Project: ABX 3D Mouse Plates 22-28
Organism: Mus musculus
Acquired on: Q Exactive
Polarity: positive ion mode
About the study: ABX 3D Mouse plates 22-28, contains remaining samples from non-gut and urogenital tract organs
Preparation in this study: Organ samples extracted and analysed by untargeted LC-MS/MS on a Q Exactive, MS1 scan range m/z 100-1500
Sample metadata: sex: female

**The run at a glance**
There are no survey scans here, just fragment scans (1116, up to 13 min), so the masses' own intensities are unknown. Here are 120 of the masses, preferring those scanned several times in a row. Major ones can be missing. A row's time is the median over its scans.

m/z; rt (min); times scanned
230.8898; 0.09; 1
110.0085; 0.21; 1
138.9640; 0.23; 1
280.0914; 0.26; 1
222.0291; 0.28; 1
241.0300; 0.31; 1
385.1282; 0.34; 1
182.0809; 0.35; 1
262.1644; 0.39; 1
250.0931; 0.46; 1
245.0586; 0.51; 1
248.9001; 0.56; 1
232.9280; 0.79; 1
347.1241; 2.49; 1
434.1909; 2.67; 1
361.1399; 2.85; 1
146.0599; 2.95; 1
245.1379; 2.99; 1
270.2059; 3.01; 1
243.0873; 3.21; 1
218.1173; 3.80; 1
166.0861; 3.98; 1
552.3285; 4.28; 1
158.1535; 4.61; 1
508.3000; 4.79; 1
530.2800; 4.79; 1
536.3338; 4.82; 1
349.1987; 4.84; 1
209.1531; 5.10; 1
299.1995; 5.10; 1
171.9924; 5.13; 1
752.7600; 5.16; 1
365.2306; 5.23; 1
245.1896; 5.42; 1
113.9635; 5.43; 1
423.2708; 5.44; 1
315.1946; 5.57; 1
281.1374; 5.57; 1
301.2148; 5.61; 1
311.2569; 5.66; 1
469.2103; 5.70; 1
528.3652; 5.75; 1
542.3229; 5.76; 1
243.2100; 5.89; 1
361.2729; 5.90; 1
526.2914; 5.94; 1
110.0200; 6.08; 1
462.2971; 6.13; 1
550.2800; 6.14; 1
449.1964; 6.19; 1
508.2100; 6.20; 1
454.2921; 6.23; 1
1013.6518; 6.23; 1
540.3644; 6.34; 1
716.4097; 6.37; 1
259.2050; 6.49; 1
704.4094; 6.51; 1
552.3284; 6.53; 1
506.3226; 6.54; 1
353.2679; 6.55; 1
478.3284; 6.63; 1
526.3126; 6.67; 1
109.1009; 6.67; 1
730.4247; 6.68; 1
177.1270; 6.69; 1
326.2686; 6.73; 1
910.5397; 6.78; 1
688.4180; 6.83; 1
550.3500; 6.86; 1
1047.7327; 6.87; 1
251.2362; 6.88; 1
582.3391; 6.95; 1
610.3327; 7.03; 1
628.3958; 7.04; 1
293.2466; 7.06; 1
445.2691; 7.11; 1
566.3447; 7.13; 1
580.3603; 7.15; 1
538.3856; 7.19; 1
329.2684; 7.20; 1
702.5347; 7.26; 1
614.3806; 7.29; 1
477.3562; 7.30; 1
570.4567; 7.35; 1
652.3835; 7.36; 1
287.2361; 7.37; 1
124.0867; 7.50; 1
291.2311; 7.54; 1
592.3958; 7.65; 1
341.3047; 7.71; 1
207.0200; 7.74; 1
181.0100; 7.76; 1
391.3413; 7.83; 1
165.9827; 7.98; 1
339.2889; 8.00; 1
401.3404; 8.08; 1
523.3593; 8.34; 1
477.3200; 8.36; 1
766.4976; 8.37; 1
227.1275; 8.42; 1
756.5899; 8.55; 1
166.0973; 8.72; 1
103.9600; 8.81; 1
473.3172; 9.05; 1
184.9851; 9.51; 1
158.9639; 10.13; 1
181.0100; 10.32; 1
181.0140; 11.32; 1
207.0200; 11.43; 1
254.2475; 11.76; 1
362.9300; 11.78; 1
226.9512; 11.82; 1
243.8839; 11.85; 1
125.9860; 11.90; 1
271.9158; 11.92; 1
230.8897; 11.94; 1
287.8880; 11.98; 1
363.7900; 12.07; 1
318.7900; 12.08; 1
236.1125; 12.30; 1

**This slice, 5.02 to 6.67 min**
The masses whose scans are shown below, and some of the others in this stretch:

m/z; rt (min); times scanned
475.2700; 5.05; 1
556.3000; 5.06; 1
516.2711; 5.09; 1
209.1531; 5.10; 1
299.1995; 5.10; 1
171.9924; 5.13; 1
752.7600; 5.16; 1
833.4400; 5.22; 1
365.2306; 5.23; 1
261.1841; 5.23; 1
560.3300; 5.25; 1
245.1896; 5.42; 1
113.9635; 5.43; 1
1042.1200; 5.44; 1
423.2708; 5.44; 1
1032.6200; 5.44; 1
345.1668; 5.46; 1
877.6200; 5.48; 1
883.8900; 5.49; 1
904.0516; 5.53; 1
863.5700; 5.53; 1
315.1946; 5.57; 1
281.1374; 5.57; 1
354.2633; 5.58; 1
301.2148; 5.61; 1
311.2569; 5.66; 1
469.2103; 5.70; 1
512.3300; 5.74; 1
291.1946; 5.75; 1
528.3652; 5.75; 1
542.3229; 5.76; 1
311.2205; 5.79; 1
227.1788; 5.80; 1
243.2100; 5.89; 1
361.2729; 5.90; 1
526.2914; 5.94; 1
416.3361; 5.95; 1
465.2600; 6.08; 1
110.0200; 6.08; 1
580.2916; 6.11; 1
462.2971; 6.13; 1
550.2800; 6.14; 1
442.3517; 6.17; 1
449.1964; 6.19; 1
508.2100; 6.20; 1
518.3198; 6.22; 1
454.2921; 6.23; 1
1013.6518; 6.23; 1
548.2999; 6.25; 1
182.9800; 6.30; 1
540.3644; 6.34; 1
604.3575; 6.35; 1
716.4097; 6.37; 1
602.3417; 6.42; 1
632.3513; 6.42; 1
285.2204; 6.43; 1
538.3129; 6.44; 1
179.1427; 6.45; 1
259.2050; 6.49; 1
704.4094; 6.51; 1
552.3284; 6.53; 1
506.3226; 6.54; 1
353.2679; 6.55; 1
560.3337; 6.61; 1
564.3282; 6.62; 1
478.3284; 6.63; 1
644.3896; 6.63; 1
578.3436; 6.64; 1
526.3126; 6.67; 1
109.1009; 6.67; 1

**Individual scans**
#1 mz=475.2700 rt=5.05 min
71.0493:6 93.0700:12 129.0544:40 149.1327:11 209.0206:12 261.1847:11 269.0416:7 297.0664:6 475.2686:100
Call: Fragments with one fitting formula: 149.1327 C11H17+, 129.0544 C6H9O3+, 93.0700 C7H9+, 71.0493 C4H7O+. No formula scored well. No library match.

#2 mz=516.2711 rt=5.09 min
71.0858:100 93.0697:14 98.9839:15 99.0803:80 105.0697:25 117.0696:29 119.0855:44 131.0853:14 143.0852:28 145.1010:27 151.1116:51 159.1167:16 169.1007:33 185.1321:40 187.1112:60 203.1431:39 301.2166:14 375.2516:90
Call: A weak lead: LPE 20:5;O, C25H42NO8P, [M+H]+. Confidence 0.59.
Fragment ions: m/z 71.0858 C5H11+; m/z 93.0697 C7H9+; m/z 98.9839 H4O4P+; m/z 99.0803 C6H11O+; m/z 105.0697 C8H9+; m/z 117.0696 C9H9+; m/z 119.0855 C9H11+; m/z 131.0853 C10H11+; m/z 143.0852 C11H11+; m/z 145.1010 C11H13+; m/z 151.1116 C10H15O+; m/z 159.1167 C12H15+; m/z 169.1007 C13H13+; m/z 185.1321 C14H17+; m/z 187.1112 C13H15O+; m/z 203.1431 C14H19O+; m/z 301.2166 C20H29O2+; m/z 375.2516 C23H35O4+

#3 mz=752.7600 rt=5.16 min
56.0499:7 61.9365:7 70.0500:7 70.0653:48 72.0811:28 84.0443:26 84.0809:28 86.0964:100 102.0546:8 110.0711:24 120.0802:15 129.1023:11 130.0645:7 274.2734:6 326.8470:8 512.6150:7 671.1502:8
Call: Fragments with one fitting formula: 130.0645 C9H8N+, 129.1023 C6H13N2O+, 120.0802 C8H10N+, 110.0711 C5H8N3+, 102.0546 C4H8NO2+, 86.0964 C5H12N+, 84.0809 C5H10N+, 84.0443 C4H6NO+, 72.0811 C4H10N+, 70.0653 C4H8N+, 56.0499 C3H6N+. Tentative formulas, best first: C52H98NO+ 0.24. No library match.

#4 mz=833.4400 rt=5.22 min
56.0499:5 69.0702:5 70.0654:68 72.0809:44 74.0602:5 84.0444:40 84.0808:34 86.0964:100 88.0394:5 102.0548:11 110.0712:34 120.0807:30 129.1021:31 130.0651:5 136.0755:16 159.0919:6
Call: Fragments with one fitting formula: 159.0919 C10H11N2+, 136.0755 C8H10NO+, 129.1021 C6H13N2O+, 120.0807 C8H10N+, 110.0712 C5H8N3+, 102.0548 C4H8NO2+, 88.0394 C3H6NO2+, 86.0964 C5H12N+, 84.0808 C5H10N+, 84.0444 C4H6NO+, 72.0809 C4H10N+, 70.0654 C4H8N+, 56.0499 C3H6N+. No formula scored well. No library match.

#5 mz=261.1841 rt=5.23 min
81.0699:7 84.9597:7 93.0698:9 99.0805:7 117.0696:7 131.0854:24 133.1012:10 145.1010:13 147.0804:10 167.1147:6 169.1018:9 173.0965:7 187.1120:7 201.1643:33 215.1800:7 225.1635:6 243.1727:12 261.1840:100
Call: Ion formula C17H25O2+; adduct and structure open. Confidence 0.99.
Fragment ions: m/z 81.0699 C6H9+; m/z 93.0698 C7H9+; m/z 99.0805 C6H11O+; m/z 117.0696 C9H9+; m/z 131.0854 C10H11+; m/z 133.1012 C10H13+; m/z 145.1010 C11H13+; m/z 147.0804 C10H11O+; m/z 173.0965 C12H13O+ (loss of C5H12O); m/z 187.1120 C13H15O+ (loss of C4H10O); m/z 201.1643 C15H21+ (loss of C2H4O2); m/z 215.1800 C16H23+ (loss of CH2O2); m/z 225.1635 C17H21+ (loss of 2 H2O); m/z 261.1840 C17H25O2+ precursor

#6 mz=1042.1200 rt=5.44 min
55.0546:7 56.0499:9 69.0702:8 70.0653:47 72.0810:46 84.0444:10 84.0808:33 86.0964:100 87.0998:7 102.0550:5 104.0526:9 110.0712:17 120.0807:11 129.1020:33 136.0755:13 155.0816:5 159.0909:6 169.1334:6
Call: Fragments with one fitting formula: 169.1334 C9H17N2O+, 159.0909 C10H11N2+, 136.0755 C8H10NO+, 129.1020 C6H13N2O+, 120.0807 C8H10N+, 110.0712 C5H8N3+, 86.0964 C5H12N+, 84.0808 C5H10N+, 84.0444 C4H6NO+, 72.0810 C4H10N+, 70.0653 C4H8N+, 69.0702 C5H9+, 56.0499 C3H6N+, 55.0546 C4H7+. No formula scored well. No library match.

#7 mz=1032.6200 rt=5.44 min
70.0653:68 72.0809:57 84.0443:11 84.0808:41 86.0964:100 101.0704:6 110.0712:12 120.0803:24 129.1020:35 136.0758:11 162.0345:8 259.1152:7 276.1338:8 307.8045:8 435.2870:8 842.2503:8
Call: Fragments with one fitting formula: 136.0758 C8H10NO+, 129.1020 C6H13N2O+, 120.0803 C8H10N+, 110.0712 C5H8N3+, 101.0704 C4H9N2O+, 86.0964 C5H12N+, 84.0808 C5H10N+, 84.0443 C4H6NO+, 72.0809 C4H10N+, 70.0653 C4H8N+. No formula scored well. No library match.

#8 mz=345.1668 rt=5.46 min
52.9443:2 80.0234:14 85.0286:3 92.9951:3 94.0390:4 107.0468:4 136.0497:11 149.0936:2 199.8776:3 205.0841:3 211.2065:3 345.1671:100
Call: Likely formula C18H26O5 ([M+Na]+, ion C18H26NaO5+). A better scan would help confirm this. Confidence 0.85.
Fragment ions: m/z 85.0286 C4H5O2+; m/z 92.9951 C3H2NaO2+; m/z 107.0468 C5H8NaO+; m/z 149.0936 C8H14NaO+; m/z 205.0841 C10H14NaO3+; m/z 345.1671 C18H26NaO5+ precursor

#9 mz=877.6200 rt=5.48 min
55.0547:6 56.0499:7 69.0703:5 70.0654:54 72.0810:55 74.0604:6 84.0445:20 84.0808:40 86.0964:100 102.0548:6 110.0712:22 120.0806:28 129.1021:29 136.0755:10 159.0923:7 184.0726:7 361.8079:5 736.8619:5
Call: Fragments with one fitting formula: 136.0755 C8H10NO+, 129.1021 C6H13N2O+, 120.0806 C8H10N+, 110.0712 C5H8N3+, 102.0548 C4H8NO2+, 86.0964 C5H12N+, 84.0808 C5H10N+, 84.0445 C4H6NO+, 74.0604 C3H8NO+, 72.0810 C4H10N+, 70.0654 C4H8N+, 56.0499 C3H6N+, 55.0547 C4H7+. No formula scored well. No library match.

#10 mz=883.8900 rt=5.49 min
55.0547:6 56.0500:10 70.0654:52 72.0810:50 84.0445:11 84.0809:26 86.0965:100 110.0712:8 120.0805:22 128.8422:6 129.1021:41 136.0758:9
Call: Fragments with one fitting formula: 136.0758 C8H10NO+, 129.1021 C6H13N2O+, 120.0805 C8H10N+, 110.0712 C5H8N3+, 86.0965 C5H12N+, 84.0809 C5H10N+, 84.0445 C4H6NO+, 72.0810 C4H10N+, 70.0654 C4H8N+, 56.0500 C3H6N+, 55.0547 C4H7+. No formula scored well. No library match.

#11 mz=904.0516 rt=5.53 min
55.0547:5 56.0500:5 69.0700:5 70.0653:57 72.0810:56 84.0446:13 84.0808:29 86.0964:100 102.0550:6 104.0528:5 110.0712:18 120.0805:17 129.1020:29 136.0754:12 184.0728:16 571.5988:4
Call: Fragments with one fitting formula: 136.0754 C8H10NO+, 129.1020 C6H13N2O+, 120.0805 C8H10N+, 110.0712 C5H8N3+, 102.0550 C4H8NO2+, 86.0964 C5H12N+, 84.0808 C5H10N+, 84.0446 C4H6NO+, 72.0810 C4H10N+, 70.0653 C4H8N+, 56.0500 C3H6N+. No formula scored well. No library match.

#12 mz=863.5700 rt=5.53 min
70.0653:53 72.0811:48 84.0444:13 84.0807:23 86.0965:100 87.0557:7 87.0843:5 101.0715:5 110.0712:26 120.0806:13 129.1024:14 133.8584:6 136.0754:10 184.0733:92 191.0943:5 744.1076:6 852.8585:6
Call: Fragments with one fitting formula: 136.0754 C8H10NO+, 129.1024 C6H13N2O+, 120.0806 C8H10N+, 110.0712 C5H8N3+, 87.0557 C3H7N2O+, 86.0965 C5H12N+, 84.0807 C5H10N+, 84.0444 C4H6NO+, 72.0811 C4H10N+, 70.0653 C4H8N+. No formula scored well. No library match.

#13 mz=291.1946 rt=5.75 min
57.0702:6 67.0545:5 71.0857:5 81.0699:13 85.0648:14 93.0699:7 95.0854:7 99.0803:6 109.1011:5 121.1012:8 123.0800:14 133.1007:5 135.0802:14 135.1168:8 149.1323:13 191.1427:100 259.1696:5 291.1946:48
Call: Ion formula C18H27O3+; adduct and structure open. Confidence 0.98.
Fragment ions: m/z 57.0702 C4H9+; m/z 67.0545 C5H7+; m/z 71.0857 C5H11+; m/z 81.0699 C6H9+; m/z 85.0648 C5H9O+; m/z 93.0699 C7H9+; m/z 95.0854 C7H11+; m/z 99.0803 C6H11O+; m/z 109.1011 C8H13+; m/z 121.1012 C9H13+; m/z 123.0800 C8H11O+; m/z 133.1007 C10H13+; m/z 135.0802 C9H11O+; m/z 135.1168 C10H15+; m/z 149.1323 C11H17+; m/z 191.1427 C13H19O+; m/z 259.1696 C17H23O2+ (loss of CH4O); m/z 291.1946 C18H27O3+ precursor

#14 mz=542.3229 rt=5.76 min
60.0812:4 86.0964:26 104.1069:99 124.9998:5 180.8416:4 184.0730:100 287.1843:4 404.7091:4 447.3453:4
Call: lysophosphatidylcholine; LPC 20:5; C28H48NO7P; [M+H]+.
Fragment ions: m/z 60.0812 C3H10N+; m/z 86.0964 C5H12N+; m/z 104.1069 C5H14NO+; m/z 124.9998 C2H6O4P+; m/z 184.0730 C5H15NO4P+; m/z 447.3453 C28H47O4+ (loss of H2NO3P)

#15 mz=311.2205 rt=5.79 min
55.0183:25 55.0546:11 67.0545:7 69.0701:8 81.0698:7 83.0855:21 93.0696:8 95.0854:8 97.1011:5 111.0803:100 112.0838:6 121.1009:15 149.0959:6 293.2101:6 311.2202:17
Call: Ion formula C18H31O4+; adduct and structure open. Confidence 0.99.
Fragment ions: m/z 55.0183 C3H3O+; m/z 55.0546 C4H7+; m/z 67.0545 C5H7+; m/z 69.0701 C5H9+; m/z 81.0698 C6H9+; m/z 83.0855 C6H11+; m/z 93.0696 C7H9+; m/z 95.0854 C7H11+; m/z 97.1011 C7H13+; m/z 111.0803 C7H11O+; m/z 121.1009 C9H13+; m/z 149.0959 C10H13O+; m/z 293.2101 C18H29O3+ (loss of H2O); m/z 311.2202 C18H31O4+ precursor

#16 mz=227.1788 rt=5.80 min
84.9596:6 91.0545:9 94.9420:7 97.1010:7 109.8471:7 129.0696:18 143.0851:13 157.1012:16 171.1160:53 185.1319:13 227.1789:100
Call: Ion formula C17H23+; adduct and structure open. Confidence 0.98.
Chance of each structure for C17H24O [M+H-H2O]+: Cc1ccc2c(c1)CCC(C)(O)CCC1(C)CC21 0.09; 1,1,4a,6-tetramethyl-3,4,9,9a-tetrahydro-2H-fluoren-9-ol, Cc1ccc2c(c1)C1(C)CCCC(C)(C)C1C2O 0.06; CC1(C)CCC(C)(C)c2cc3c(cc21)CCC3O 0.05; not listed 0.80
Fragment ions: m/z 91.0545 C7H7+; m/z 97.1010 C7H13+; m/z 129.0696 C10H9+ (loss of C7H14); m/z 143.0851 C11H11+ (loss of C6H12); m/z 157.1012 C12H13+ (loss of C5H10); m/z 171.1160 C13H15+ (loss of C4H8); m/z 185.1319 C14H17+ (loss of C3H6); m/z 227.1789 C17H23+ precursor

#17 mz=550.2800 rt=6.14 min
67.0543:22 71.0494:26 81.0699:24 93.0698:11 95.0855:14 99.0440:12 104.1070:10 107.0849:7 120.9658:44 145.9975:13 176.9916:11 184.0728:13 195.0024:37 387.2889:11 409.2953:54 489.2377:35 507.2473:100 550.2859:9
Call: Fragments with one fitting formula: 107.0849 C8H11+, 104.1070 C5H14NO+, 99.0440 C5H7O2+, 95.0855 C7H11+, 93.0698 C7H9+, 81.0699 C6H9+, 71.0494 C4H7O+, 67.0543 C5H7+. No formula scored well. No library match.

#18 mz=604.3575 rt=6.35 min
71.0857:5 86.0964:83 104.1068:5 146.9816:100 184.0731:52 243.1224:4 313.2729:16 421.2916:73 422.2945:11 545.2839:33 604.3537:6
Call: A weak lead: PC 20:0;O, C28H56NO9P, [M+Na]+. Confidence 0.63.
Fragment ions: m/z 71.0857 C5H11+; m/z 86.0964 C5H12N+; m/z 104.1068 C5H14NO+; m/z 146.9816 C2H5NaO4P+; m/z 243.1224 C12H19O5+; m/z 313.2729 C19H37O3+; m/z 421.2916 C23H42NaO5+; m/z 545.2839 C25H47NaO9P+ (loss of C3H9N); m/z 604.3537 C28H56NNaO9P+ precursor

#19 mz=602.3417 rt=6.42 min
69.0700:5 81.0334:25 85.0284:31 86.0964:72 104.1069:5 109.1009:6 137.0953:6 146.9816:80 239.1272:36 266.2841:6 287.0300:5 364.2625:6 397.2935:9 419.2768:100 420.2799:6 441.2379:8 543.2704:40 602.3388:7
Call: Lipid PC 20:1;O (C28H54NO9P, [M+Na]+); chains and positions are not fixed. Confidence 0.91.
Fragment ions: m/z 69.0700 C5H9+; m/z 81.0334 C5H5O+; m/z 85.0284 C4H5O2+; m/z 86.0964 C5H12N+; m/z 104.1069 C5H14NO+; m/z 109.1009 C8H13+; m/z 137.0953 C9H13O+; m/z 146.9816 C2H5NaO4P+; m/z 239.1272 C13H19O4+; m/z 266.2841 C18H36N+; m/z 364.2625 C25H34NO+; m/z 419.2768 C23H40NaO5+; m/z 441.2379 C21H39NaO6P+; m/z 543.2704 C25H45NaO9P+ (loss of C3H9N); m/z 602.3388 C28H54NNaO9P+ precursor

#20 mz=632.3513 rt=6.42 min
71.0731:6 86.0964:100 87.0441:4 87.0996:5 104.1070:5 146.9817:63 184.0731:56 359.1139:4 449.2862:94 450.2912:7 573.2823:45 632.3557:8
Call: C29H56NO10P, [M+Na]+: PC 21:1;O2 or an isomer (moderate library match).
Fragment ions: m/z 86.0964 C5H12N+; m/z 87.0441 C4H7O2+; m/z 104.1070 C5H14NO+; m/z 146.9817 C2H5NaO4P+; m/z 449.2862 C24H42NaO6+; m/z 632.3557 C29H56NNaO10P+ precursor

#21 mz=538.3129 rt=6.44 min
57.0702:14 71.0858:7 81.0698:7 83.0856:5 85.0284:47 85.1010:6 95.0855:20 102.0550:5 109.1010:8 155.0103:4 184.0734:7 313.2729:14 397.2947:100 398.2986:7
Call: Ion formula C25H49NO9P+; adduct and structure open. Confidence 0.95. Class: Glycerophospholipids.
Fragment ions: m/z 57.0702 C4H9+; m/z 71.0858 C5H11+; m/z 81.0698 C6H9+; m/z 83.0856 C6H11+; m/z 85.0284 C4H5O2+; m/z 85.1010 C6H13+; m/z 95.0855 C7H11+; m/z 102.0550 C4H8NO2+; m/z 109.1010 C8H13+; m/z 155.0103 C3H8O5P+; m/z 184.0734 C5H15NO4P+; m/z 313.2729 C19H37O3+; m/z 397.2947 C23H41O5+

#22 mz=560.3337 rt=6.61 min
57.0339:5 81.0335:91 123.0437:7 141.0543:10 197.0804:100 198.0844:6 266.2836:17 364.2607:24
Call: Ion formula probably C28H51NO8P+. Another ion of the same compound would help confirm this. Confidence 0.77.
Fragment ions: m/z 57.0339 C3H5O+; m/z 81.0335 C5H5O+; m/z 123.0437 C7H7O2+; m/z 141.0543 C7H9O3+; m/z 197.0804 C10H13O4+; m/z 266.2836 C18H36N+; m/z 364.2607 C18H39NO4P+

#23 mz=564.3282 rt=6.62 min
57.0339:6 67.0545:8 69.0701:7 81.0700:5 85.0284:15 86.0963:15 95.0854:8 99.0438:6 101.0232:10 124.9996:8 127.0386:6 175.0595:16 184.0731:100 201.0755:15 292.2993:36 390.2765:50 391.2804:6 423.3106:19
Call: Ion formula probably C27H51NO9P+. Confidence 0.75. Class: Glycerophospholipids. A better scan would help confirm this.
Fragment ions: m/z 57.0339 C3H5O+; m/z 67.0545 C5H7+; m/z 69.0701 C5H9+; m/z 81.0700 C6H9+; m/z 85.0284 C4H5O2+; m/z 86.0963 C5H12N+; m/z 95.0854 C7H11+; m/z 99.0438 C5H7O2+; m/z 101.0232 C4H5O3+; m/z 124.9996 C2H6O4P+; m/z 127.0386 C6H7O3+; m/z 175.0595 C7H11O5+; m/z 184.0731 C5H15NO4P+; m/z 201.0755 C9H13O5+; m/z 292.2993 C20H38N+; m/z 390.2765 C20H41NO4P+; m/z 423.3106 C25H43O5+

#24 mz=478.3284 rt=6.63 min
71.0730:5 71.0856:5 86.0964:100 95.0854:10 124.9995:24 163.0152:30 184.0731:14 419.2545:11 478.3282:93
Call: Probably LPC 16:0, C24H50NO7P, as [M+H-H2O]+. Confidence 0.80.
Fragment ions: m/z 71.0856 C5H11+; m/z 86.0964 C5H12N+; m/z 95.0854 C7H11+; m/z 124.9995 C2H6O4P+; m/z 163.0152 C5H8O4P+; m/z 184.0731 C5H15NO4P+; m/z 419.2545 C21H40O6P+ (loss of C3H9N); m/z 478.3282 C24H49NO6P+ precursor

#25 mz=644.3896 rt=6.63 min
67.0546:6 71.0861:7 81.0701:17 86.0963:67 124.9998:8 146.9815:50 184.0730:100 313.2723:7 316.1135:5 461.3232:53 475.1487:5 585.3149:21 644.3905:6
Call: Ion formula probably C31H60NNaO9P+. Confidence 0.74.
Fragment ions: m/z 67.0546 C5H7+; m/z 71.0861 C5H11+; m/z 81.0701 C6H9+; m/z 86.0963 C5H12N+; m/z 146.9815 C2H5NaO4P+; m/z 313.2723 C19H37O3+; m/z 461.3232 C26H46NaO5+; m/z 585.3149 C28H51NaO9P+ (loss of C3H9N); m/z 644.3905 C31H60NNaO9P+ precursor

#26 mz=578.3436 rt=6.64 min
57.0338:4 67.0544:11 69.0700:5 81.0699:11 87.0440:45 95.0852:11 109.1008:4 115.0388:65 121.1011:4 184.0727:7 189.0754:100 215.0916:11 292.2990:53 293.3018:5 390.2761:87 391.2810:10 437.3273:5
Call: Ion formula probably C28H53NO9P+. Confidence 0.81.
Fragment ions: m/z 57.0338 C3H5O+; m/z 67.0544 C5H7+; m/z 69.0700 C5H9+; m/z 81.0699 C6H9+; m/z 87.0440 C4H7O2+; m/z 95.0852 C7H11+; m/z 109.1008 C8H13+; m/z 115.0388 C5H7O3+; m/z 121.1011 C9H13+; m/z 184.0727 C5H15NO4P+; m/z 189.0754 C8H13O5+; m/z 215.0916 C10H15O5+; m/z 292.2990 C20H38N+; m/z 390.2761 C20H41NO4P+; m/z 437.3273 C26H45O5+

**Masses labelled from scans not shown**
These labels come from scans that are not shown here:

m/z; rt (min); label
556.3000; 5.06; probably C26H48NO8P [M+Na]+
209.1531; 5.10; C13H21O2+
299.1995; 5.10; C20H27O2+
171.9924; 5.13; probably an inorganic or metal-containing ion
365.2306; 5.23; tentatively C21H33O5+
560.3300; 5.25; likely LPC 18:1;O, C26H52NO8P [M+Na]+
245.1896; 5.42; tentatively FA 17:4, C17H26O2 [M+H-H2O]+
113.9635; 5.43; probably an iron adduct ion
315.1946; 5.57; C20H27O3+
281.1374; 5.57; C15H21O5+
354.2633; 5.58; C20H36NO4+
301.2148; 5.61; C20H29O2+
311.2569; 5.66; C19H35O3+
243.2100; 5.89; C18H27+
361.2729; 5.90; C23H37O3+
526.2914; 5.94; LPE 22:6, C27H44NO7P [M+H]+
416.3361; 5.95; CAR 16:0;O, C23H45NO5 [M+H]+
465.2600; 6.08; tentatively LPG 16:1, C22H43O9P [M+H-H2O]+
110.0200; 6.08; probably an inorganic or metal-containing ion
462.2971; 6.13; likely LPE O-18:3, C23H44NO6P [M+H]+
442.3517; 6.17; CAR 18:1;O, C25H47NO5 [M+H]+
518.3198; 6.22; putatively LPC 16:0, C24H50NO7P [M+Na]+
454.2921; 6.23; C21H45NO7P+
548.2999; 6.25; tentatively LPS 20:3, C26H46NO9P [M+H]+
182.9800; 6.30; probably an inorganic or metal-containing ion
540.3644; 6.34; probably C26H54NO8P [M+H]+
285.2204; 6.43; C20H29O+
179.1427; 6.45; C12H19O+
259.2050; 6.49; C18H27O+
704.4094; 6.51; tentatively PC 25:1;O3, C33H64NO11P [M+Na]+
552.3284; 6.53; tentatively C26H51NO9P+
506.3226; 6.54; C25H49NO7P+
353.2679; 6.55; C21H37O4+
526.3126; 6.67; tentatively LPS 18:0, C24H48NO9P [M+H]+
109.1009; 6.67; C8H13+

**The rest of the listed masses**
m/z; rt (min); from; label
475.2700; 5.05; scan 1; unknown
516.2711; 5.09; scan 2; tentatively LPE 20:5;O, C25H42NO8P [M+H]+
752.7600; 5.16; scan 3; unknown
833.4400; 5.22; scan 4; unknown
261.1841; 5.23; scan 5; C17H25O2+
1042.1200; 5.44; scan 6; unknown
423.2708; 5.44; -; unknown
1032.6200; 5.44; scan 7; unknown
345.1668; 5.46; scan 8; probably C18H26O5 [M+Na]+
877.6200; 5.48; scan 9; unknown
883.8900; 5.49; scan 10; unknown
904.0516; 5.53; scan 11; unknown
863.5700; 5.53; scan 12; unknown
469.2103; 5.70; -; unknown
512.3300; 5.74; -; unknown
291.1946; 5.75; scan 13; C18H27O3+
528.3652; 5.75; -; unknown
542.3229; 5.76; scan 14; LPC 20:5, C28H48NO7P [M+H]+
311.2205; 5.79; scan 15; C18H31O4+
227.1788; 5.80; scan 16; C17H23+
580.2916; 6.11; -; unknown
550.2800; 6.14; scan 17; unknown
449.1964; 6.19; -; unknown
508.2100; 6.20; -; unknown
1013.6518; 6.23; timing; probably [2M+Na]+ of the molecule that gives 518.3198 (putatively LPC 16:0)
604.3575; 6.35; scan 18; tentatively PC 20:0;O, C28H56NO9P [M+Na]+
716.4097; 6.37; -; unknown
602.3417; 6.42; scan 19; PC 20:1;O, C28H54NO9P [M+Na]+
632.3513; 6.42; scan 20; tentatively PC 21:1;O2 or an isomer, C29H56NO10P [M+Na]+
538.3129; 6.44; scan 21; C25H49NO9P+
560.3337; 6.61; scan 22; tentatively C28H51NO8P+
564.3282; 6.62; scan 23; tentatively C27H51NO9P+
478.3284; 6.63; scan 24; likely LPC 16:0, C24H50NO7P [M+H-H2O]+
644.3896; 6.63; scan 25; tentatively C31H60NNaO9P+
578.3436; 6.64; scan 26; tentatively C28H53NO9P+

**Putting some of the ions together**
- At 6.22 min, 2 masses probably come from one molecule, putatively LPC 16:0 (C24H50NO7P): 518.3198 [M+Na]+ and 1013.6518 [2M+Na]+.